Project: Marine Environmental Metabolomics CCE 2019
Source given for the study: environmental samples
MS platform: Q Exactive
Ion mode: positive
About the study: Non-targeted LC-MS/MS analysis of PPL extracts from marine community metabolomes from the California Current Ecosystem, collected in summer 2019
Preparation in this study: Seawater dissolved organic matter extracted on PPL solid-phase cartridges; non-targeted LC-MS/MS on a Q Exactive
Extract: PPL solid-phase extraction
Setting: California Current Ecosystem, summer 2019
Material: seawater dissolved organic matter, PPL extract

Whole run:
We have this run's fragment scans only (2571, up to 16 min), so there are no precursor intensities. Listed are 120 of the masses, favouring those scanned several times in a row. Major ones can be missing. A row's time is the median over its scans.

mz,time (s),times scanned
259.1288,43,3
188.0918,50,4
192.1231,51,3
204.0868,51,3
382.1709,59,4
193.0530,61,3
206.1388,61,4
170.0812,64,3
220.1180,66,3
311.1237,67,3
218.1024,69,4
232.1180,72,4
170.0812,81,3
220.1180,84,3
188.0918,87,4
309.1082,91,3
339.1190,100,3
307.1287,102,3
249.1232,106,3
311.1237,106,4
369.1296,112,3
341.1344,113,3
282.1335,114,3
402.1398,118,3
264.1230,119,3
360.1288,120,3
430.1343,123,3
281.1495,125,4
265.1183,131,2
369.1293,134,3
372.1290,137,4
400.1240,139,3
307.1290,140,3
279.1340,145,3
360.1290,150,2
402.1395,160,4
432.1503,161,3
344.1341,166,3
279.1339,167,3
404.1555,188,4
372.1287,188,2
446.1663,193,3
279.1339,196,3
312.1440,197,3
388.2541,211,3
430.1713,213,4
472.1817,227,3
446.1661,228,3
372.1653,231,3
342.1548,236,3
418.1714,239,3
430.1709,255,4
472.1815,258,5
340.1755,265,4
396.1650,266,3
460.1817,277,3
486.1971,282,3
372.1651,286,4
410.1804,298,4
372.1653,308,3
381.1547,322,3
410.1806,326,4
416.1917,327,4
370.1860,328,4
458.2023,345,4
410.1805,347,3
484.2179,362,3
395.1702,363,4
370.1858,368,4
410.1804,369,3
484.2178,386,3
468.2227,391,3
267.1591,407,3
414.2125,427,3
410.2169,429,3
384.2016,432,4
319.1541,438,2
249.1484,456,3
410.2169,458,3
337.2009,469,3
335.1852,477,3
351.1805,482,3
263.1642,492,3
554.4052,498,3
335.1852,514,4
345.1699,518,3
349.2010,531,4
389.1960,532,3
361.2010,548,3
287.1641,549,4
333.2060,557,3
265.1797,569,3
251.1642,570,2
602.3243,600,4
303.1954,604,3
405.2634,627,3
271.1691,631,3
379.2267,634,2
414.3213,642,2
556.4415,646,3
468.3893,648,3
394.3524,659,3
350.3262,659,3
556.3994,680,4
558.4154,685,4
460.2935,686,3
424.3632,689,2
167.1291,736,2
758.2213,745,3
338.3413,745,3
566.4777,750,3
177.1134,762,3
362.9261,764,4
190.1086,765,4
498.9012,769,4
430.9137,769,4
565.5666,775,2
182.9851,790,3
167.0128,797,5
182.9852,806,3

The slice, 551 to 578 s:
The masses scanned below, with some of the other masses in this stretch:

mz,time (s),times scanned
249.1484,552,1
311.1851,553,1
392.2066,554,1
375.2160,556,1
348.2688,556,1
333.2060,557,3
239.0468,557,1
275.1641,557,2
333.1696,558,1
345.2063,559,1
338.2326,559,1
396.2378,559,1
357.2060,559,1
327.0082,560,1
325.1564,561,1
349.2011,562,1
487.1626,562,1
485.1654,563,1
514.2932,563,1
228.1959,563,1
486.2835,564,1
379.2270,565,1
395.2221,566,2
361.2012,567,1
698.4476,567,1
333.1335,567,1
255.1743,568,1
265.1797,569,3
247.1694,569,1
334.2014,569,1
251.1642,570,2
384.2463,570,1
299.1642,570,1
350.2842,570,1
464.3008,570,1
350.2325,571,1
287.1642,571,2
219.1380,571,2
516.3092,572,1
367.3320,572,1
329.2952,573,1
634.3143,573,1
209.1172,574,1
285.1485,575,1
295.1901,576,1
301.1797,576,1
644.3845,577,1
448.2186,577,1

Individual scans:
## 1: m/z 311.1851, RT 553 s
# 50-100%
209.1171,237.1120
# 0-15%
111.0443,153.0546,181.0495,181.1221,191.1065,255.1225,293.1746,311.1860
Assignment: Ion C17H27O5+, likely [M+H]+ of C17H26O5; structure open.
Fragment ions:
- 111.0443 C6H7O2+
- 153.0546 C8H9O3+
- 181.0495 C9H9O4+
- 191.1065 C12H15O2+
- 209.1171 C12H17O3+
- 237.1120 C13H17O4+ (loss of C4H10O)
- 255.1225 C13H19O5+ (loss of C4H8)
- 293.1746 C17H25O4+ (loss of H2O)
- 311.1860 C17H27O5+ (precursor)

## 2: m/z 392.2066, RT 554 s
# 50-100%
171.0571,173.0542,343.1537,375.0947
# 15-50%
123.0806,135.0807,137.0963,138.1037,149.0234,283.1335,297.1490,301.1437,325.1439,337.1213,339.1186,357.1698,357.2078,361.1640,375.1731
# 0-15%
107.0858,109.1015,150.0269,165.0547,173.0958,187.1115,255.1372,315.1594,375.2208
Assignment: Tentative composition C21H30NO6+.
Fragment ions:
- 107.0858 C8H11+
- 109.1015 C8H13+
- 123.0806 C8H11O+
- 135.0807 C9H11O+
- 137.0963 C9H13O+
- 149.0234 C8H5O3+
- 165.0547 C9H9O3+
- 173.0958 C12H13O+
- 187.1115 C13H15O+
- 283.1335 C18H19O3+
- 297.1490 C19H21O3+
- 301.1437 C18H21O4+ (loss of C3H9NO2)
- 315.1594 C19H23O4+ (loss of C2H7NO2)
- 325.1439 C20H21O4+
- 343.1537 C20H23O5+
- 357.1698 C21H25O5+ (loss of H2O + NH3)

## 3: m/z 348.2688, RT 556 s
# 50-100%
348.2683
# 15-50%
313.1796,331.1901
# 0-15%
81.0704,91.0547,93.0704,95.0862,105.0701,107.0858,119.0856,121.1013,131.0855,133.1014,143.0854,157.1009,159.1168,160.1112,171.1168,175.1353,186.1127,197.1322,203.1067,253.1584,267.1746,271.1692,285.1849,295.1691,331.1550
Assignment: Tentative composition C25H34N+. This ion alone may not settle the call.

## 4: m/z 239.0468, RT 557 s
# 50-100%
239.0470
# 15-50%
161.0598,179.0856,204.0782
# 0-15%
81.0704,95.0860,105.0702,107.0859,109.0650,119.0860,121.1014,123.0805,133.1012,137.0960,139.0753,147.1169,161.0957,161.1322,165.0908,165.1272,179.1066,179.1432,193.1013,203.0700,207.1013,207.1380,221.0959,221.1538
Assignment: Neutral losses: HCl to 203.0700. Fragments with one fitting formula: 123.0805 C8H11O+, 119.0860 C9H11+, 109.0650 C7H9O+, 107.0859 C8H11+, 105.0702 C8H9+, 95.0860 C7H11+, 81.0704 C6H9+. No formula scored well. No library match.

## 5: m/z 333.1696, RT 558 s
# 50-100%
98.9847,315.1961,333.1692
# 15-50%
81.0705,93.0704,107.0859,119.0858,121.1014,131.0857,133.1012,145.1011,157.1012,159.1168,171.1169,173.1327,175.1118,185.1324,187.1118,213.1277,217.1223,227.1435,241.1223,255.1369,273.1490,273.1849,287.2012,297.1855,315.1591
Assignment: Composition C19H25O5+; not identified further. A better scan would help confirm this.
Fragment ions:
- 81.0705 C6H9+
- 93.0704 C7H9+
- 107.0859 C8H11+
- 119.0858 C9H11+
- 121.1014 C9H13+
- 131.0857 C10H11+
- 159.1168 C12H15+
- 171.1169 C13H15+
- 173.1327 C13H17+
- 175.1118 C12H15O+
- 185.1324 C14H17+
- 187.1118 C13H15O+
- 213.1277 C15H17O+
- 217.1223 C14H17O2+
- 227.1435 C16H19O+
- 241.1223 C16H17O2+ (loss of C3H8O3)
- 273.1490 C17H21O3+ (loss of C2H4O2)
- 315.1591 C19H23O4+ (loss of H2O)
- 333.1692 C19H25O5+ (precursor)

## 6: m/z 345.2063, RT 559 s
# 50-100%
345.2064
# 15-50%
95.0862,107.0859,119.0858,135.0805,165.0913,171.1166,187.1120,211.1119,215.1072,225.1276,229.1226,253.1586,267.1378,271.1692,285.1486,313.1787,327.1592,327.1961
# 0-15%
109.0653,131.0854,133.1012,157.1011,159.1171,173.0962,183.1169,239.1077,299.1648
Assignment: Tentative composition C21H29O4+.
Fragment ions:
- 95.0862 C7H11+
- 107.0859 C8H11+
- 109.0653 C7H9O+
- 119.0858 C9H11+
- 131.0854 C10H11+
- 135.0805 C9H11O+
- 159.1171 C12H15+
- 165.0913 C10H13O2+
- 171.1166 C13H15+
- 173.0962 C12H13O+
- 183.1169 C14H15+
- 187.1120 C13H15O+
- 211.1119 C15H15O+
- 215.1072 C14H15O2+
- 225.1276 C16H17O+
- 229.1226 C15H17O2+
- 253.1586 C18H21O+ (loss of C3H8O3)
- 267.1378 C18H19O2+
- 271.1692 C18H23O2+ (loss of C3H6O2)
- 285.1486 C18H21O3+ (loss of C3H8O)
- 299.1648 C19H23O3+ (loss of C2H6O)
- 327.1961 C21H27O3+ (loss of H2O)
- 345.2064 C21H29O4+ (precursor)

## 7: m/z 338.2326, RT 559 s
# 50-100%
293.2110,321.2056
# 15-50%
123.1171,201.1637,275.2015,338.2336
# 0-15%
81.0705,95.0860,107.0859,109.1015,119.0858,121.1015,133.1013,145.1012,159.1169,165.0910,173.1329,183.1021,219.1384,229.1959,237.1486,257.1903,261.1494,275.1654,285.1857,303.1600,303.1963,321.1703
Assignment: Ion C19H32NO4+, likely [M+NH4]+ of C19H28O4; structure open.
Fragment ions:
- 81.0705 C6H9+
- 95.0860 C7H11+
- 107.0859 C8H11+
- 109.1015 C8H13+
- 119.0858 C9H11+
- 121.1015 C9H13+
- 123.1171 C9H15+
- 159.1169 C12H15+
- 165.0910 C10H13O2+
- 173.1329 C13H17+
- 183.1021 C10H15O3+
- 201.1637 C15H21+
- 219.1384 C14H19O2+
- 229.1959 C17H25+
- 237.1486 C14H21O3+
- 257.1903 C18H25O+
- 261.1494 C16H21O3+
- 275.1654 C17H23O3+
- 275.2015 C18H27O2+ (loss of CH5NO2)
- 285.1857 C19H25O2+ (loss of 2 H2O + NH3)
- 293.2110 C18H29O3+ (loss of CH3NO)
- 303.1963 C19H27O3+ (loss of H2O + NH3)
- 338.2336 C19H32NO4+ (precursor)

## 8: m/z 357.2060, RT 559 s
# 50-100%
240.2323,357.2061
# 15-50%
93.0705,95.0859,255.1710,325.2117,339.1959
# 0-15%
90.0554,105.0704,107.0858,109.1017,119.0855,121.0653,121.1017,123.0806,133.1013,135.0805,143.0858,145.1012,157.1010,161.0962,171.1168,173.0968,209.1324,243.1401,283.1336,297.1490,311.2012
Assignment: Composition C22H29O4+; not identified further.
Fragment ions:
- 93.0705 C7H9+
- 95.0859 C7H11+
- 105.0704 C8H9+
- 107.0858 C8H11+
- 109.1017 C8H13+
- 119.0855 C9H11+
- 121.0653 C8H9O+
- 121.1017 C9H13+
- 123.0806 C8H11O+
- 135.0805 C9H11O+
- 143.0858 C11H11+
- 161.0962 C11H13O+
- 171.1168 C13H15+
- 173.0968 C12H13O+
- 209.1324 C16H17+
- 283.1336 C18H19O3+ (loss of C4H10O)
- 297.1490 C19H21O3+ (loss of C3H8O)
- 311.2012 C21H27O2+ (loss of CH2O2)
- 339.1959 C22H27O3+ (loss of H2O)
- 357.2061 C22H29O4+ (precursor)

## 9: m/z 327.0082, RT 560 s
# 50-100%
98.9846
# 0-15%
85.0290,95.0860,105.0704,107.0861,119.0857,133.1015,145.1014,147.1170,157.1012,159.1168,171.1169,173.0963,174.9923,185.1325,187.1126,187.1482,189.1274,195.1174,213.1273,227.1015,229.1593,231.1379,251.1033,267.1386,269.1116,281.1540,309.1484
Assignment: Ion C9H19Cl3O4P+, likely [M+H]+ of C9H18Cl3O4P; structure open.

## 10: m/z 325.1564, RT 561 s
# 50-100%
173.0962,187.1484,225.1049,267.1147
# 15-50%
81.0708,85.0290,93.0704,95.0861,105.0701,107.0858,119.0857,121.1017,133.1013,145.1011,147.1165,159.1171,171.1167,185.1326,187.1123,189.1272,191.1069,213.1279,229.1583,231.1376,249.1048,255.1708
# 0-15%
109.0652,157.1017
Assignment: Fragments with one fitting formula: 171.1167 C13H15+, 159.1171 C12H15+, 121.1017 C9H13+, 119.0857 C9H11+, 109.0652 C7H9O+, 107.0858 C8H11+, 105.0701 C8H9+, 95.0861 C7H11+, 93.0704 C7H9+, 85.0290 C4H5O2+. Tentative formulas, best first: C17H26O4P+, score 0.11. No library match.

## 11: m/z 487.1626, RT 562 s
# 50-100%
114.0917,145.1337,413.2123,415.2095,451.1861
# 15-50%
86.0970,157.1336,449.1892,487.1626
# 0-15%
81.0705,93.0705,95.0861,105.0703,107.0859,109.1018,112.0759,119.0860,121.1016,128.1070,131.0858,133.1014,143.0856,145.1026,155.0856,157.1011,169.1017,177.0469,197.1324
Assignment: Neutral losses: HCl to 451.1861. Fragments with one fitting formula: 157.1336 C8H17N2O+, 145.1337 C7H17N2O+, 114.0917 C6H12NO+, 86.0970 C5H12N+. Possible markers: 86.0970 (leucine or isoleucine immonium). No formula scored well. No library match.

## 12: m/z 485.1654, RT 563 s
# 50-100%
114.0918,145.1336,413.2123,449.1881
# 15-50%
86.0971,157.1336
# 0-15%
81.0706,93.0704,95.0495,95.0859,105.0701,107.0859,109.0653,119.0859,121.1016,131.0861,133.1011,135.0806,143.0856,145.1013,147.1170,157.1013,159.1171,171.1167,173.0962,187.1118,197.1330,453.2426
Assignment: Fragments with one fitting formula: 171.1167 C13H15+, 159.1171 C12H15+, 157.1336 C8H17N2O+, 147.1170 C11H15+, 145.1336 C7H17N2O+, 143.0856 C11H11+, 135.0806 C9H11O+, 131.0861 C10H11+, 121.1016 C9H13+, 119.0859 C9H11+, 114.0918 C6H12NO+, 109.0653 C7H9O+, 107.0859 C8H11+, 105.0701 C8H9+, 95.0859 C7H11+, 95.0495 C6H7O+, 93.0704 C7H9+, 86.0971 C5H12N+, 81.0706 C6H9+. Possible markers: 86.0971 (leucine or isoleucine immonium). No formula scored well. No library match.

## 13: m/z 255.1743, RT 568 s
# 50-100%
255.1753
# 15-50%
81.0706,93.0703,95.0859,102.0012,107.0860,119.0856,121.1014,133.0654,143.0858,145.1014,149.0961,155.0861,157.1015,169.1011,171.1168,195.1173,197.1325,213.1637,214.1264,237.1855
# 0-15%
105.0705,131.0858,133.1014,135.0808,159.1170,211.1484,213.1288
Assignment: Composition C18H23O+; not identified further.
Fragment ions:
- 81.0706 C6H9+
- 93.0703 C7H9+
- 95.0859 C7H11+
- 105.0705 C8H9+
- 107.0860 C8H11+
- 119.0856 C9H11+
- 121.1014 C9H13+
- 131.0858 C10H11+
- 133.0654 C9H9O+
- 135.0808 C9H11O+
- 143.0858 C11H11+
- 149.0961 C10H13O+
- 155.0861 C12H11+
- 159.1170 C12H15+ (loss of C6H8O)
- 169.1011 C13H13+ (loss of C5H10O)
- 171.1168 C13H15+ (loss of C5H8O)
- 195.1173 C15H15+ (loss of C3H8O)
- 197.1325 C15H17+ (loss of C3H6O)
- 211.1484 C16H19+ (loss of C2H4O)
- 213.1288 C15H17O+ (loss of C3H6)
- 213.1637 C16H21+ (loss of C2H2O)
- 255.1753 C18H23O+ (precursor)

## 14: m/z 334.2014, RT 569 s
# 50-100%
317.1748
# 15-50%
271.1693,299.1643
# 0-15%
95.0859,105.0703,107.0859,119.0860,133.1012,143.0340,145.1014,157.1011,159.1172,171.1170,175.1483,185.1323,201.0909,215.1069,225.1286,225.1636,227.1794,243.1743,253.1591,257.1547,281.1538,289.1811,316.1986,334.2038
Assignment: Ion C19H28NO4+, likely [M+NH4]+ of C19H24O4; structure open.
Fragment ions:
- 105.0703 C8H9+
- 143.0340 C6H7O4+
- 175.1483 C13H19+
- 225.1636 C17H21+
- 227.1794 C17H23+
- 243.1743 C17H23O+ (loss of C2H5NO3)
- 253.1591 C18H21O+
- 271.1693 C18H23O2+ (loss of CH5NO2)
- 299.1643 C19H23O3+ (loss of H2O + NH3)
- 317.1748 C19H25O4+ (loss of NH3)
- 334.2038 C19H28NO4+ (precursor)

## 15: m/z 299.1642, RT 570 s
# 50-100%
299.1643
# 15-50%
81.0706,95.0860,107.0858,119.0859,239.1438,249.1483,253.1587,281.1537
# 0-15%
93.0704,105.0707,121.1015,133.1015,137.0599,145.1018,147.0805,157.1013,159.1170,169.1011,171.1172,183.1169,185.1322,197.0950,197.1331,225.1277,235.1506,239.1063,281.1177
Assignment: Composition C19H23O3+; not identified further.
Fragment ions:
- 81.0706 C6H9+
- 93.0704 C7H9+
- 95.0860 C7H11+
- 105.0707 C8H9+
- 107.0858 C8H11+
- 119.0859 C9H11+
- 121.1015 C9H13+
- 137.0599 C8H9O2+
- 147.0805 C10H11O+
- 159.1170 C12H15+
- 169.1011 C13H13+
- 171.1172 C13H15+
- 183.1169 C14H15+
- 185.1322 C14H17+
- 197.1331 C15H17+
- 225.1277 C16H17O+ (loss of C3H6O2)
- 239.1063 C16H15O2+ (loss of C3H8O)
- 239.1438 C17H19O+ (loss of C2H4O2)
- 249.1483 C15H21O3+ (loss of C4H2)
- 253.1587 C18H21O+ (loss of CH2O2)
- 281.1537 C19H21O2+ (loss of H2O)
- 299.1643 C19H23O3+ (precursor)

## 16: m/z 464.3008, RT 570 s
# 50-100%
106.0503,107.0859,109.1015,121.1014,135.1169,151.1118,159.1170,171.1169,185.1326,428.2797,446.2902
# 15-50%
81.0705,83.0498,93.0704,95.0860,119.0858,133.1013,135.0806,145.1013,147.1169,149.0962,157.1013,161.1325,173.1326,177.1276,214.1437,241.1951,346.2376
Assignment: Composition C26H42NO6+; not identified further.
Fragment ions:
- 81.0705 C6H9+
- 83.0498 C5H7O+
- 93.0704 C7H9+
- 95.0860 C7H11+
- 106.0503 C3H8NO3+
- 107.0859 C8H11+
- 109.1015 C8H13+
- 119.0858 C9H11+
- 121.1014 C9H13+
- 135.0806 C9H11O+
- 135.1169 C10H15+
- 147.1169 C11H15+
- 149.0962 C10H13O+
- 151.1118 C10H15O+
- 159.1170 C12H15+
- 161.1325 C12H17+
- 171.1169 C13H15+
- 173.1326 C13H17+
- 177.1276 C12H17O+
- 185.1326 C14H17+
- 214.1437 C11H20NO3+
- 241.1951 C18H25+
- 346.2376 C21H32NO3+
- 428.2797 C26H38NO4+ (loss of 2 H2O)
- 446.2902 C26H40NO5+ (loss of H2O)

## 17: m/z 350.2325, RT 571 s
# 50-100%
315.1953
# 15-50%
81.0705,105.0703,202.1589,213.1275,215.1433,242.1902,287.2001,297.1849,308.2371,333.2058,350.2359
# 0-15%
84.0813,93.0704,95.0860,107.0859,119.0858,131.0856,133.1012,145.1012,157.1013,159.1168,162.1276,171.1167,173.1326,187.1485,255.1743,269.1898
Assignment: Composition C20H32NO4+; not identified further.
Fragment ions:
- 81.0705 C6H9+
- 93.0704 C7H9+
- 95.0860 C7H11+
- 105.0703 C8H9+
- 107.0859 C8H11+
- 119.0858 C9H11+
- 131.0856 C10H11+
- 159.1168 C12H15+
- 162.1276 C11H16N+
- 171.1167 C13H15+
- 173.1326 C13H17+
- 187.1485 C14H19+
- 202.1589 C14H20N+
- 215.1433 C15H19O+
- 242.1902 C17H24N+
- 255.1743 C18H23O+
- 269.1898 C19H25O+
- 297.1849 C20H25O2+ (loss of 2 H2O + NH3)
- 315.1953 C20H27O3+ (loss of H2O + NH3)
- 333.2058 C20H29O4+ (loss of NH3)
- 350.2359 C20H32NO4+ (precursor)

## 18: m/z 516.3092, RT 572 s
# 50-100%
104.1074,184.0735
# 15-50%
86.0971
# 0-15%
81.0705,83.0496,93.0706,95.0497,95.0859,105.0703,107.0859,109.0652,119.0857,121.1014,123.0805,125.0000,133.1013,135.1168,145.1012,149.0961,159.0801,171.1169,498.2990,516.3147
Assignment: Fragments are those of a lysophosphatidylcholine. Mass fits LPC 18:4, C26H46NO7P, as [M+H]+. The chain is known only by its carbons and double bonds.
Fragment ions:
- 86.0971 C5H12N+
- 104.1074 C5H14NO+
- 125.0000 C2H6O4P+
- 184.0735 C5H15NO4P+
- 498.2990 C26H45NO6P+ (loss of H2O)
- 516.3147 C26H47NO7P+ (precursor)

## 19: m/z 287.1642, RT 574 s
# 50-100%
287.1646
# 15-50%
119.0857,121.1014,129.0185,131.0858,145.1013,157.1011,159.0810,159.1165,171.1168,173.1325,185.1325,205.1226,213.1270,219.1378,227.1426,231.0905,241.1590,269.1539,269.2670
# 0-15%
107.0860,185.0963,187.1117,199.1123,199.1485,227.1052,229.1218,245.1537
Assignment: Composition C18H23O3+; not identified further.
Fragment ions:
- 107.0860 C8H11+
- 119.0857 C9H11+
- 121.1014 C9H13+
- 131.0858 C10H11+
- 159.0810 C11H11O+
- 159.1165 C12H15+
- 171.1168 C13H15+
- 173.1325 C13H17+
- 185.0963 C13H13O+
- 185.1325 C14H17+
- 187.1117 C13H15O+
- 199.1123 C14H15O+ (loss of C4H8O2)
- 199.1485 C15H19+ (loss of C3H4O3)
- 205.1226 C13H17O2+ (loss of C5H6O)
- 213.1270 C15H17O+ (loss of C3H6O2)
- 219.1378 C14H19O2+ (loss of C4H4O)
- 241.1590 C17H21O+ (loss of CH2O2)
- 245.1537 C16H21O2+ (loss of C2H2O)
- 269.1539 C18H21O2+ (loss of H2O)
- 287.1646 C18H23O3+ (precursor)

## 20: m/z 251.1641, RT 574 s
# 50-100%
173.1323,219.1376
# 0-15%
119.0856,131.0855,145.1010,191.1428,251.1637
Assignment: Ion C15H23O3+, likely [M+H]+ of C15H22O3; structure open.
Ranked candidates for C15H22O3 [M+H]+:
- C=C1C2CCC(C)(C)C1CCC(=O)C2C(=O)OC 0.06
- 3-(2-adamantyl)-2-(methoxymethyl)prop-2-enoic acid, COCC(=CC1C2CC3CC(C2)CC1C3)C(=O)O 0.04
- something else 0.90
Fragment ions:
- 131.0855 C10H11+
- 173.1323 C13H17+ (loss of C2H6O3)
- 191.1428 C13H19O+ (loss of C2H4O2)
- 219.1376 C14H19O2+ (loss of CH4O)
- 251.1637 C15H23O3+ (precursor)

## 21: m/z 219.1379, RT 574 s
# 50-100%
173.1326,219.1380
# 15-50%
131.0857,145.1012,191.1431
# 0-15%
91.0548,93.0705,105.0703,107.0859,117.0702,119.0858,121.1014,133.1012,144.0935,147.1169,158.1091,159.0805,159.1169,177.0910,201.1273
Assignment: Composition C14H19O2+; not identified further.
Fragment ions:
- 105.0703 C8H9+
- 119.0858 C9H11+
- 131.0857 C10H11+ (loss of C4H8O2)
- 147.1169 C11H15+ (loss of C3H4O2)
- 159.1169 C12H15+ (loss of C2H4O2)
- 173.1326 C13H17+ (loss of CH2O2)
- 191.1431 C13H19O+ (loss of CO)
- 219.1380 C14H19O2+ (precursor)

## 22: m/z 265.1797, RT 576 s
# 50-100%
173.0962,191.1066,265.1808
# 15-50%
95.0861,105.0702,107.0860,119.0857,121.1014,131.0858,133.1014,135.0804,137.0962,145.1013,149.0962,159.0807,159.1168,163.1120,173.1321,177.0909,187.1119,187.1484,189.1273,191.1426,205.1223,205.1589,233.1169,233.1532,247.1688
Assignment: Composition C16H25O3+; not identified further.
Fragment ions:
- 95.0861 C7H11+
- 105.0702 C8H9+
- 107.0860 C8H11+
- 119.0857 C9H11+
- 121.1014 C9H13+
- 131.0858 C10H11+
- 135.0804 C9H11O+
- 137.0962 C9H13O+
- 149.0962 C10H13O+
- 159.1168 C12H15+
- 163.1120 C11H15O+
- 173.1321 C13H17+ (loss of C3H8O3)
- 177.0909 C11H13O2+ (loss of C5H12O)
- 187.1119 C13H15O+
- 187.1484 C14H19+ (loss of C2H6O3)
- 189.1273 C13H17O+ (loss of C3H8O2)
- 191.1066 C12H15O2+ (loss of C4H10O)
- 191.1426 C13H19O+ (loss of C3H6O2)
- 205.1223 C13H17O2+ (loss of C3H8O)
- 205.1589 C14H21O+ (loss of C2H4O2)
- 233.1532 C15H21O2+ (loss of CH4O)
- 265.1808 C16H25O3+ (precursor)

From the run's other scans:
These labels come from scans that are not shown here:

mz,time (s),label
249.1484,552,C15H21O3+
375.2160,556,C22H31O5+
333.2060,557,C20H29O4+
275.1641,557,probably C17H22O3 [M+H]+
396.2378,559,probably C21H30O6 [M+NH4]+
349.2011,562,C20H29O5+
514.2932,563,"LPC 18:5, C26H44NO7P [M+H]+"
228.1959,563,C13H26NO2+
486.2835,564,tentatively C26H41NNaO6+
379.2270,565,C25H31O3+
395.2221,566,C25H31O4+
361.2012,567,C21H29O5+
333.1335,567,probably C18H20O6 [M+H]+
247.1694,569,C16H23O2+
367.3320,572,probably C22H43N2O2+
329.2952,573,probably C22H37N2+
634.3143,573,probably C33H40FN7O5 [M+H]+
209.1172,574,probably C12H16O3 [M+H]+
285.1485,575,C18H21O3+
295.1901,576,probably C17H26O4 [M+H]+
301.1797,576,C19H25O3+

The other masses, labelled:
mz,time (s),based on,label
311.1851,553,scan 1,probably C17H26O5 [M+H]+
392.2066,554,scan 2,tentatively C21H30NO6+
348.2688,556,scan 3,tentatively C25H34N+
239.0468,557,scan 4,unlabelled
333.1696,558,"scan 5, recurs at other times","probably C19H25O5+ (perhaps background, or a peak's tail)"
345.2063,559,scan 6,tentatively C21H29O4+
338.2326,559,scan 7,probably C19H28O4 [M+NH4]+
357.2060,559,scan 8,C22H29O4+
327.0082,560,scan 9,probably C9H18Cl3O4P [M+H]+
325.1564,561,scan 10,unlabelled
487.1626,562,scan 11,unlabelled
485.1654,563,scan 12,unlabelled
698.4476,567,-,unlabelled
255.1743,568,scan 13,C18H23O+
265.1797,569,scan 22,C16H25O3+
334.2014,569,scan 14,probably C19H24O4 [M+NH4]+
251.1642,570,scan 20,probably C15H22O3 [M+H]+
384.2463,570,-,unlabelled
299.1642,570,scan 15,C19H23O3+
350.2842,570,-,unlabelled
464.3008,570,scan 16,C26H42NO6+
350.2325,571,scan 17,C20H32NO4+
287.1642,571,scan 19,C18H23O3+
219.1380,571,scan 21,C14H19O2+
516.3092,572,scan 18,"LPC 18:4, C26H46NO7P [M+H]+"
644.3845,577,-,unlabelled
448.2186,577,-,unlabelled